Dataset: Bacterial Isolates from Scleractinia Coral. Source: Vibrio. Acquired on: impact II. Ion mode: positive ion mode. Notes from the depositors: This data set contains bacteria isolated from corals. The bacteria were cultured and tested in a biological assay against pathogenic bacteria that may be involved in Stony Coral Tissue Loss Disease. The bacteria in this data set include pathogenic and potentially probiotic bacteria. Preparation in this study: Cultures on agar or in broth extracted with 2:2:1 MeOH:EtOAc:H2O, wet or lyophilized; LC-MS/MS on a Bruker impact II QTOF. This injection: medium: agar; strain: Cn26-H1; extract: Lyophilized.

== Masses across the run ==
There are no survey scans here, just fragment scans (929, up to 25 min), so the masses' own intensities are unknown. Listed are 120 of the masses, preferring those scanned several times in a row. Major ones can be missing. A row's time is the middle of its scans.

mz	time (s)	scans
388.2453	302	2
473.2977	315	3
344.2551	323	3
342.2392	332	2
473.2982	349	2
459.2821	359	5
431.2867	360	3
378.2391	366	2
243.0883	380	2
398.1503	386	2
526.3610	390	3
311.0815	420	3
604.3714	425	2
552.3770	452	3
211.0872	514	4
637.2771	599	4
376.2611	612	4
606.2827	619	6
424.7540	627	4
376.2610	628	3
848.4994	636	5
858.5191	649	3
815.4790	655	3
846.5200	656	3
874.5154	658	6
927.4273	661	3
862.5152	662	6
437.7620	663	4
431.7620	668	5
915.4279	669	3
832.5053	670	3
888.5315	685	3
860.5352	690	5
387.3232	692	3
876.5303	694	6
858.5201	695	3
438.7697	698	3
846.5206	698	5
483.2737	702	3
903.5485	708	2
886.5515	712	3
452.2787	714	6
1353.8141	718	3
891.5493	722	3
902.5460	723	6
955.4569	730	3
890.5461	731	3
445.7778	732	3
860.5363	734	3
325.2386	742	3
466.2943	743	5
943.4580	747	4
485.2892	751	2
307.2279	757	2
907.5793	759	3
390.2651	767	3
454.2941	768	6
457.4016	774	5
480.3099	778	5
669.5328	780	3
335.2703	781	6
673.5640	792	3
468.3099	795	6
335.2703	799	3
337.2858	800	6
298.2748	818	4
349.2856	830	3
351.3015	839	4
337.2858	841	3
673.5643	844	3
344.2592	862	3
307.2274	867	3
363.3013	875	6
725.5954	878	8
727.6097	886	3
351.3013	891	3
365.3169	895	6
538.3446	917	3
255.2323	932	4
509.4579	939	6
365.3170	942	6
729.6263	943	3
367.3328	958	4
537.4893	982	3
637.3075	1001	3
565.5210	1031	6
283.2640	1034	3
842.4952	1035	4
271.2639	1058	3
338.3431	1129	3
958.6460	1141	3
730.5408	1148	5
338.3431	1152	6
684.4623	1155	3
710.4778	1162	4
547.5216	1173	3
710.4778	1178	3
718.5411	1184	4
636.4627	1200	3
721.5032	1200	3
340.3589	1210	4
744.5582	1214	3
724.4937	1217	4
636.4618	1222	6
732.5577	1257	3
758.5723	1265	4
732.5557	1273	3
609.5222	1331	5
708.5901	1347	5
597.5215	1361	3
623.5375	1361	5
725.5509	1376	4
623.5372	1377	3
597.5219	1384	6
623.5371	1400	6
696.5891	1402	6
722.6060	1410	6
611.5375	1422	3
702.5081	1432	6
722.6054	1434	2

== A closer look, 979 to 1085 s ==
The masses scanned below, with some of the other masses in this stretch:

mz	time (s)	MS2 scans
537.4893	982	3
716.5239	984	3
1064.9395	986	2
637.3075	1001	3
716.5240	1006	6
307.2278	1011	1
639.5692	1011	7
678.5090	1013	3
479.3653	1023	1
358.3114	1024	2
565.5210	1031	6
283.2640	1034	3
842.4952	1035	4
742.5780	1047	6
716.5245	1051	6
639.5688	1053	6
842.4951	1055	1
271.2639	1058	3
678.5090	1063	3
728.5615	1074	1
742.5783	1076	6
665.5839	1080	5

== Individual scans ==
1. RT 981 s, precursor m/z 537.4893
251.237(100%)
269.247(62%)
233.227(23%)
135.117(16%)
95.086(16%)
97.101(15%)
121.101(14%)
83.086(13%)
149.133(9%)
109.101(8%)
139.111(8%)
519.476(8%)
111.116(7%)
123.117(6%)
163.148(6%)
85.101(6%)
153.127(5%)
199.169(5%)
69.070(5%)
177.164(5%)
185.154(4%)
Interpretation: The ion is C34H65O4+.
Peak assignments: 519.476 C34H63O3+ (loss of H2O); 269.247 C17H33O2+; 251.237 C17H31O+; 233.227 C17H29+; 199.169 C12H23O2+; 177.164 C13H21+; 163.148 C12H19+; 153.127 C10H17O+; 149.133 C11H17+; 139.111 C9H15O+; 135.117 C10H15+; 123.117 C9H15+; 121.101 C9H13+; 111.116 C8H15+; 109.101 C8H13+; 97.101 C7H13+; 95.086 C7H11+; 85.101 C6H13+; 83.086 C6H11+; 69.070 C5H9+

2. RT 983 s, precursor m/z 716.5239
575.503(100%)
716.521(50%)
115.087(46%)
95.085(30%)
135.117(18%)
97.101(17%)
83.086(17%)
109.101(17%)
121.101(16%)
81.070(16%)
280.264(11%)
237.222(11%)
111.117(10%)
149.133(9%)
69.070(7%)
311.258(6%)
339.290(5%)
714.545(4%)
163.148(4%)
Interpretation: Lipid: PE 34:2 (C39H74NO8P, [M+H]+). Only the total of carbons and double bonds is known.
Peak assignments: 716.521 precursor; 575.503 C37H67O4+; 339.290 C21H39O3+; 311.258 C19H35O3+; 280.264 C18H34NO+; 149.133 C11H17+; 135.117 C10H15+; 121.101 C9H13+; 111.117 C8H15+; 109.101 C8H13+; 97.101 C7H13+; 95.085 C7H11+; 83.086 C6H11+; 81.070 C6H9+; 69.070 C5H9+

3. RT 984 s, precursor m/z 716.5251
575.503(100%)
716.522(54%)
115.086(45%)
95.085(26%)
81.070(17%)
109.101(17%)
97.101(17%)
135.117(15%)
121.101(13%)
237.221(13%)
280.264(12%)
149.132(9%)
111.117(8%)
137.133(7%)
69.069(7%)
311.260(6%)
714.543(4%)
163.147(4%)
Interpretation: Fragments are those of a phosphatidylethanolamine. Mass fits PE 34:2, C39H74NO8P, as [M+H]+.
Peak assignments: 716.522 precursor; 575.503 C37H67O4+; 280.264 C18H34NO+; 237.221 C16H29O+; 163.147 C12H19+; 149.132 C11H17+; 137.133 C10H17+; 135.117 C10H15+; 121.101 C9H13+; 111.117 C8H15+; 109.101 C8H13+; 97.101 C7H13+; 95.085 C7H11+; 81.070 C6H9+; 69.069 C5H9+

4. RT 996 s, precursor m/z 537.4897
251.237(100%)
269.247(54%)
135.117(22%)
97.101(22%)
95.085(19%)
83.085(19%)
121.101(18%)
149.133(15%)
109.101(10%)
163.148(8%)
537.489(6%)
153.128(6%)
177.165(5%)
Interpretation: The ion is C34H65O4+. Class: Fatty Acyls.
Peak assignments: 537.489 precursor; 269.247 C17H33O2+; 251.237 C17H31O+; 163.148 C12H19+; 153.128 C10H17O+; 149.133 C11H17+; 135.117 C10H15+; 121.101 C9H13+; 109.101 C8H13+; 97.101 C7H13+; 95.085 C7H11+; 83.085 C6H11+

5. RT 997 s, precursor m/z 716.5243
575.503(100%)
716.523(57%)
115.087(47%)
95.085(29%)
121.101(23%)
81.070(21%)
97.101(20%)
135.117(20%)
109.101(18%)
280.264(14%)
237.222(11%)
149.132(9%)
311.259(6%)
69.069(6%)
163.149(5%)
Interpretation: Fragments are those of a phosphatidylethanolamine. Mass fits PE 34:2, C39H74NO8P, as [M+H]+. Only the total of carbons and double bonds is known.
Peak assignments: 716.523 precursor; 575.503 C37H67O4+; 311.259 C19H35O3+; 280.264 C18H34NO+; 163.149 C12H19+; 149.132 C11H17+; 135.117 C10H15+; 121.101 C9H13+; 109.101 C8H13+; 97.101 C7H13+; 95.085 C7H11+; 81.070 C6H9+; 69.069 C5H9+

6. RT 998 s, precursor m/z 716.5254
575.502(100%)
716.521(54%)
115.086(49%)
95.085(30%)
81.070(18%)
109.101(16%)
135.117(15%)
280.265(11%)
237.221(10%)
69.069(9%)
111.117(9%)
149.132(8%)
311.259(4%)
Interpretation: Lipid: PE 34:2 (C39H74NO8P, [M+H]+).
Peak assignments: 716.521 precursor; 575.502 C37H67O4+; 311.259 C19H35O3+; 237.221 C16H29O+; 149.132 C11H17+; 135.117 C10H15+; 111.117 C8H15+; 109.101 C8H13+; 95.085 C7H11+; 81.070 C6H9+; 69.069 C5H9+

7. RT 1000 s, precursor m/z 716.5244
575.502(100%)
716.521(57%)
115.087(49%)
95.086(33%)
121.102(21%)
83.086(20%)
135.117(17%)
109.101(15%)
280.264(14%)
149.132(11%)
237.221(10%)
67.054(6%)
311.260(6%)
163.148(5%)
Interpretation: PE 34:2, C39H74NO8P, [M+H]+; phosphatidylethanolamine by its class-specific fragments.
Peak assignments: 716.521 precursor; 575.502 C37H67O4+; 280.264 C18H34NO+; 237.221 C16H29O+; 163.148 C12H19+; 149.132 C11H17+; 135.117 C10H15+; 121.102 C9H13+; 109.101 C8H13+; 95.086 C7H11+; 83.086 C6H11+; 67.054 C5H7+

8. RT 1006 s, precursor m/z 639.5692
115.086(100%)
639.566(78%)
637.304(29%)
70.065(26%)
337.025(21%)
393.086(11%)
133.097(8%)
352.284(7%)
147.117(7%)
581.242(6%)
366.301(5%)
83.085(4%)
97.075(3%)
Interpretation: Ion C38H75N2O5+, likely [M+H]+ of C38H74N2O5; structure open.
Peak assignments: 639.566 precursor; 366.301 C22H40NO3+; 352.284 C21H38NO3+; 147.117 C11H15+; 133.097 C5H13N2O2+; 115.086 C5H11N2O+; 83.085 C6H11+; 70.065 C4H8N+
Candidates for C38H74N2O5 [M+H]+, with the chance of each: CCCCCCCCCCCCCCCC(=O)OC(CCCCCCCCCCCCCC)CC(=O)NC(CCCN)C(=O)O, p=4%; 5-amino-2-(9-undecanoyloxydocosanoylamino)pentanoic acid, CCCCCCCCCCCCCC(CCCCCCCC(=O)NC(CCCN)C(=O)O)OC(=O)CCCCCCCCCC, p=4%; 5-amino-2-(9-dodecanoyloxyhenicosanoylamino)pentanoic acid, CCCCCCCCCCCCC(CCCCCCCC(=O)NC(CCCN)C(=O)O)OC(=O)CCCCCCCCCCC, p=3%; not listed, p=89%

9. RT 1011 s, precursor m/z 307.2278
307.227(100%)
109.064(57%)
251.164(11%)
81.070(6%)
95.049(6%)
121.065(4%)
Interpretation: Ion C19H31O3+, likely [M+H]+ of C19H30O3; structure open.
Peak assignments: 307.227 precursor; 251.164 C15H23O3+ (loss of C4H8); 121.065 C8H9O+; 109.064 C7H9O+; 95.049 C6H7O+; 81.070 C6H9+
Candidates for C19H30O3 [M+H]+, with the chance of each: Dictyopyrone A, CC=CCCCCCCCCC(=O)C1=C(C)CC(C)OC1=O, p=12%; not listed, p=88%

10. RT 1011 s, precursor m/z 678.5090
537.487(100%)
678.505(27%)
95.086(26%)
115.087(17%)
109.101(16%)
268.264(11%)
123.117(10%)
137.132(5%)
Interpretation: Level 3: PE 31:0 | C36H72NO8P | [M+H]+.
Peak assignments: 678.505 precursor; 537.487 C34H65O4+; 268.264 C17H34NO+; 137.132 C10H17+; 123.117 C9H15+; 109.101 C8H13+; 95.086 C7H11+

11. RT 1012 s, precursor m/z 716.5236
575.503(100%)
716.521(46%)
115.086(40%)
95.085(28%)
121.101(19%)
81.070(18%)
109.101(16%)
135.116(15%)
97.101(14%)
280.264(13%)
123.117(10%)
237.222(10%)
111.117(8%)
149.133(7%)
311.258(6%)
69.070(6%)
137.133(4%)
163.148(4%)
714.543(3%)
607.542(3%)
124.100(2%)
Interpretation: Fragments are those of a phosphatidylethanolamine. Mass fits PE 34:2, C39H74NO8P, as [M+H]+.
Peak assignments: 716.521 precursor; 575.503 C37H67O4+; 311.258 C19H35O3+; 280.264 C18H34NO+; 237.222 C16H29O+; 149.133 C11H17+; 137.133 C10H17+; 135.116 C10H15+; 123.117 C9H15+; 121.101 C9H13+; 111.117 C8H15+; 109.101 C8H13+; 97.101 C7H13+; 95.085 C7H11+; 81.070 C6H9+; 69.070 C5H9+

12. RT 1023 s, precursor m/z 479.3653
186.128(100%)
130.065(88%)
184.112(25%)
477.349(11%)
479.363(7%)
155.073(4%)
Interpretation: Ranked ion formulas (unconfirmed): C31H47N2O2+ 0.74. The first would be C31H46N2O2 as [M+H]+. If C31H47N2O2+: assigned ions: 186.128 C13H16N+, 184.112 C13H14N+, 130.065 C9H8N+.

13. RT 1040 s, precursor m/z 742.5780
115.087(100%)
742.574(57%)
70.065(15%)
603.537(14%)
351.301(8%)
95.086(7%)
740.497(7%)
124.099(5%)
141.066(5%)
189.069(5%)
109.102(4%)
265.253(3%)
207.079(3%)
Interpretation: By mass alone: 115.087 C5H11N2O+, 95.086 C7H11+, 70.065 C4H8N+. Ranked ion formulas (unconfirmed): C41H80N3O6S+ 0.35.

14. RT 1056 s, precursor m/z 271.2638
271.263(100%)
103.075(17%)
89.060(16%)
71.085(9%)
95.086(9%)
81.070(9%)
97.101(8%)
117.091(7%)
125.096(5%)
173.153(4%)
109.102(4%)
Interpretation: Ion C17H35O2+, likely [M+H]+ of C17H34O2; structure open. Class: Fatty Acyls.
Peak assignments: 271.263 precursor; 173.153 C10H21O2+ (loss of C7H14); 125.096 C8H13O+; 117.091 C6H13O2+; 109.102 C8H13+; 103.075 C5H11O2+; 97.101 C7H13+; 95.086 C7H11+; 81.070 C6H9+; 71.085 C5H11+
Candidates for C17H34O2 [M+H]+, with the chance of each: FA 17:0, CCCCCCCCCCCCCCCCC(=O)O, p=21%; Ethyl pentadecanoate, CCCCCCCCCCCCCCC(=O)OCC, p=8%; not listed, p=71%

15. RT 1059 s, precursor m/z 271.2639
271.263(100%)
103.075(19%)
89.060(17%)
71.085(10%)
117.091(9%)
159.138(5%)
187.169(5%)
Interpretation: Ion C17H35O2+, likely [M+H]+ of C17H34O2; structure open.
Peak assignments: 271.263 precursor; 187.169 C11H23O2+ (loss of C6H12); 159.138 C9H19O2+; 117.091 C6H13O2+; 103.075 C5H11O2+; 71.085 C5H11+
Candidates for C17H34O2 [M+H]+, with the chance of each: Ethyl pentadecanoate, CCCCCCCCCCCCCCC(=O)OCC, p=37%; not listed, p=63%

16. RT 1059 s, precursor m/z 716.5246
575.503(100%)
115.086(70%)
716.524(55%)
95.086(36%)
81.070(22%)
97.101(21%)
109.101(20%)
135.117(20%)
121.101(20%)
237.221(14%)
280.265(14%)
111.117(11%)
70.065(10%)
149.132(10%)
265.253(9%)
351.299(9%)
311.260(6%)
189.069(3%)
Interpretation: PE 34:2, C39H74NO8P, [M+H]+; phosphatidylethanolamine by its class-specific fragments.
Peak assignments: 716.524 precursor; 575.503 C37H67O4+; 265.253 C18H33O+; 237.221 C16H29O+; 149.132 C11H17+; 135.117 C10H15+; 121.101 C9H13+; 111.117 C8H15+; 109.101 C8H13+; 97.101 C7H13+; 95.086 C7H11+; 81.070 C6H9+; 70.065 C4H8N+

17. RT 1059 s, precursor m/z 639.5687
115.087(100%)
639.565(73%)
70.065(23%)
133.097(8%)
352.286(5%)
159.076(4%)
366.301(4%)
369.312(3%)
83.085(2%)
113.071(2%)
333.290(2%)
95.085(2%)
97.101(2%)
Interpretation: Ion C38H75N2O5+, likely [M+H]+ of C38H74N2O5; structure open.
Peak assignments: 639.565 precursor; 352.286 C21H38NO3+; 133.097 C5H13N2O2+; 115.087 C5H11N2O+; 70.065 C4H8N+
Candidates for C38H74N2O5 [M+H]+, with the chance of each: CCCCCCCCCCCCCCCCC(=O)OC(CCCCCCCCCCCCC)CC(=O)NC(CCCN)C(=O)O (in silico), p=8%; CCCCCCCCCCCCCCCCC(=O)OC(CCCCCCCC)CCCCCCC(=O)NC(CCCN)C(=O)O, p=3%; CC(C)CCCCCCCCCCCCCC(=O)OC(CCCCCCCCCCC(C)C)CC(=O)NC(CCCN)C(=O)O (in silico), p=3%; not listed, p=86%

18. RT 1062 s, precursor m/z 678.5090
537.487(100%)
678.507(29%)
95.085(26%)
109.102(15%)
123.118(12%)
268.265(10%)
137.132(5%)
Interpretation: Fragments are those of a phosphatidylethanolamine. Mass fits PE 31:0, C36H72NO8P, as [M+H]+.
Peak assignments: 678.507 precursor; 537.487 C34H65O4+; 137.132 C10H17+; 109.102 C8H13+; 95.085 C7H11+

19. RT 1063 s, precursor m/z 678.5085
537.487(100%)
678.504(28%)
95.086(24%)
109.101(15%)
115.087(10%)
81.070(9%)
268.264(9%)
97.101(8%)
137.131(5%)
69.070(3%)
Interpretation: Fragments are those of a phosphatidylethanolamine. Mass fits PE 31:0, C36H72NO8P, as [M+H]+.
Peak assignments: 678.504 precursor; 537.487 C34H65O4+; 268.264 C17H34NO+; 137.131 C10H17+; 109.101 C8H13+; 97.101 C7H13+; 95.086 C7H11+; 81.070 C6H9+

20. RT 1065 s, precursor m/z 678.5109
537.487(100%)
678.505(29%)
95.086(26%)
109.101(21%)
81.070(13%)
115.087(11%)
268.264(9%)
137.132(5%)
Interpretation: Lipid: PE 31:0 (C36H72NO8P, [M+H]+).
Peak assignments: 678.505 precursor; 537.487 C34H65O4+; 268.264 C17H34NO+; 137.132 C10H17+; 109.101 C8H13+; 95.086 C7H11+; 81.070 C6H9+

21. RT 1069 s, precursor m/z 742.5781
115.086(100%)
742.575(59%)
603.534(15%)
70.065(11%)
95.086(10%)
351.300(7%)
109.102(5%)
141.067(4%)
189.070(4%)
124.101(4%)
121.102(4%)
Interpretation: By mass alone: 115.086 C5H11N2O+, 95.086 C7H11+, 70.065 C4H8N+.

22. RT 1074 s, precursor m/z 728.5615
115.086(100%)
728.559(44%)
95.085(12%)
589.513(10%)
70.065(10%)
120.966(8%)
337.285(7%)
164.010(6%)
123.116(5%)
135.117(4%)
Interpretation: By mass alone: 115.086 C5H11N2O+, 95.085 C7H11+, 70.065 C4H8N+.

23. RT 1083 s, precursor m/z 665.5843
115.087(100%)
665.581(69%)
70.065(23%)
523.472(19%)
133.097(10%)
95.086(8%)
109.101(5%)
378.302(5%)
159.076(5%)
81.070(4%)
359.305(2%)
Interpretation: Tentatively CCCCCCCCCC=CCCCCCCCCCC(=O)OC(CCCCCC)CCCCCCC(=O)NC(CCCN)C(=O)O or a related isomer (C40H76N2O5, [M+H]+).
Peak assignments: 665.581 precursor; 523.472 C33H63O4+; 159.076 C6H11N2O3+; 133.097 C5H13N2O2+; 115.087 C5H11N2O+; 109.101 C8H13+; 95.086 C7H11+; 81.070 C6H9+; 70.065 C4H8N+

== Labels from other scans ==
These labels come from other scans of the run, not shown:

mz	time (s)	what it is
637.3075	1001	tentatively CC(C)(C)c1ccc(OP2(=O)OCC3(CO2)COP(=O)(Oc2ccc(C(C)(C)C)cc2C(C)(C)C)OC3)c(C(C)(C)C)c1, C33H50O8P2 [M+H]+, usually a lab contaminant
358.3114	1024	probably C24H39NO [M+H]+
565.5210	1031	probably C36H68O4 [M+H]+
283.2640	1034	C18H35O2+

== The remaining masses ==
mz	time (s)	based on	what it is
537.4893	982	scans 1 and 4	C34H65O4+
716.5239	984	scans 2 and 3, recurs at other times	PE 34:2, C39H74NO8P [M+H]+ (perhaps background, or a peak's tail)
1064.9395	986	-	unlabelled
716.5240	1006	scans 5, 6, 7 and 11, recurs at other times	PE 34:2, C39H74NO8P [M+H]+ (perhaps background, or a peak's tail)
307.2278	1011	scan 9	probably C19H30O3 [M+H]+
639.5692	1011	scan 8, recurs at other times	probably C38H74N2O5 [M+H]+ (perhaps background, or a peak's tail)
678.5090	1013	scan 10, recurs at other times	PE 31:0, C36H72NO8P [M+H]+ (perhaps background, or a peak's tail)
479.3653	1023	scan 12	unlabelled
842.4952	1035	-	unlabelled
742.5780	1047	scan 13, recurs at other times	unlabelled (perhaps background, or a peak's tail)
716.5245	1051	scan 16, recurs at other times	PE 34:2, C39H74NO8P [M+H]+ (perhaps background, or a peak's tail)
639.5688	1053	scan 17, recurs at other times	probably C38H74N2O5 [M+H]+ (perhaps background, or a peak's tail)
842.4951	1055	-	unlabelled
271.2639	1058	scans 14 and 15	probably C17H34O2 [M+H]+
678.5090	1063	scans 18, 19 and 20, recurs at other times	PE 31:0, C36H72NO8P [M+H]+ (perhaps background, or a peak's tail)
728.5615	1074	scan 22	unlabelled
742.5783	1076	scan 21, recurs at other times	unlabelled (perhaps background, or a peak's tail)
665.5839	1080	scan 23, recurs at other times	tentatively CCCCCCCCCC=CCCCCCCCCCC(=O)OC(CCCCCC)CCCCCCC(=O)NC(CCCN)C(=O)O or an isomer, C40H76N2O5 [M+H]+ (perhaps background, or a peak's tail)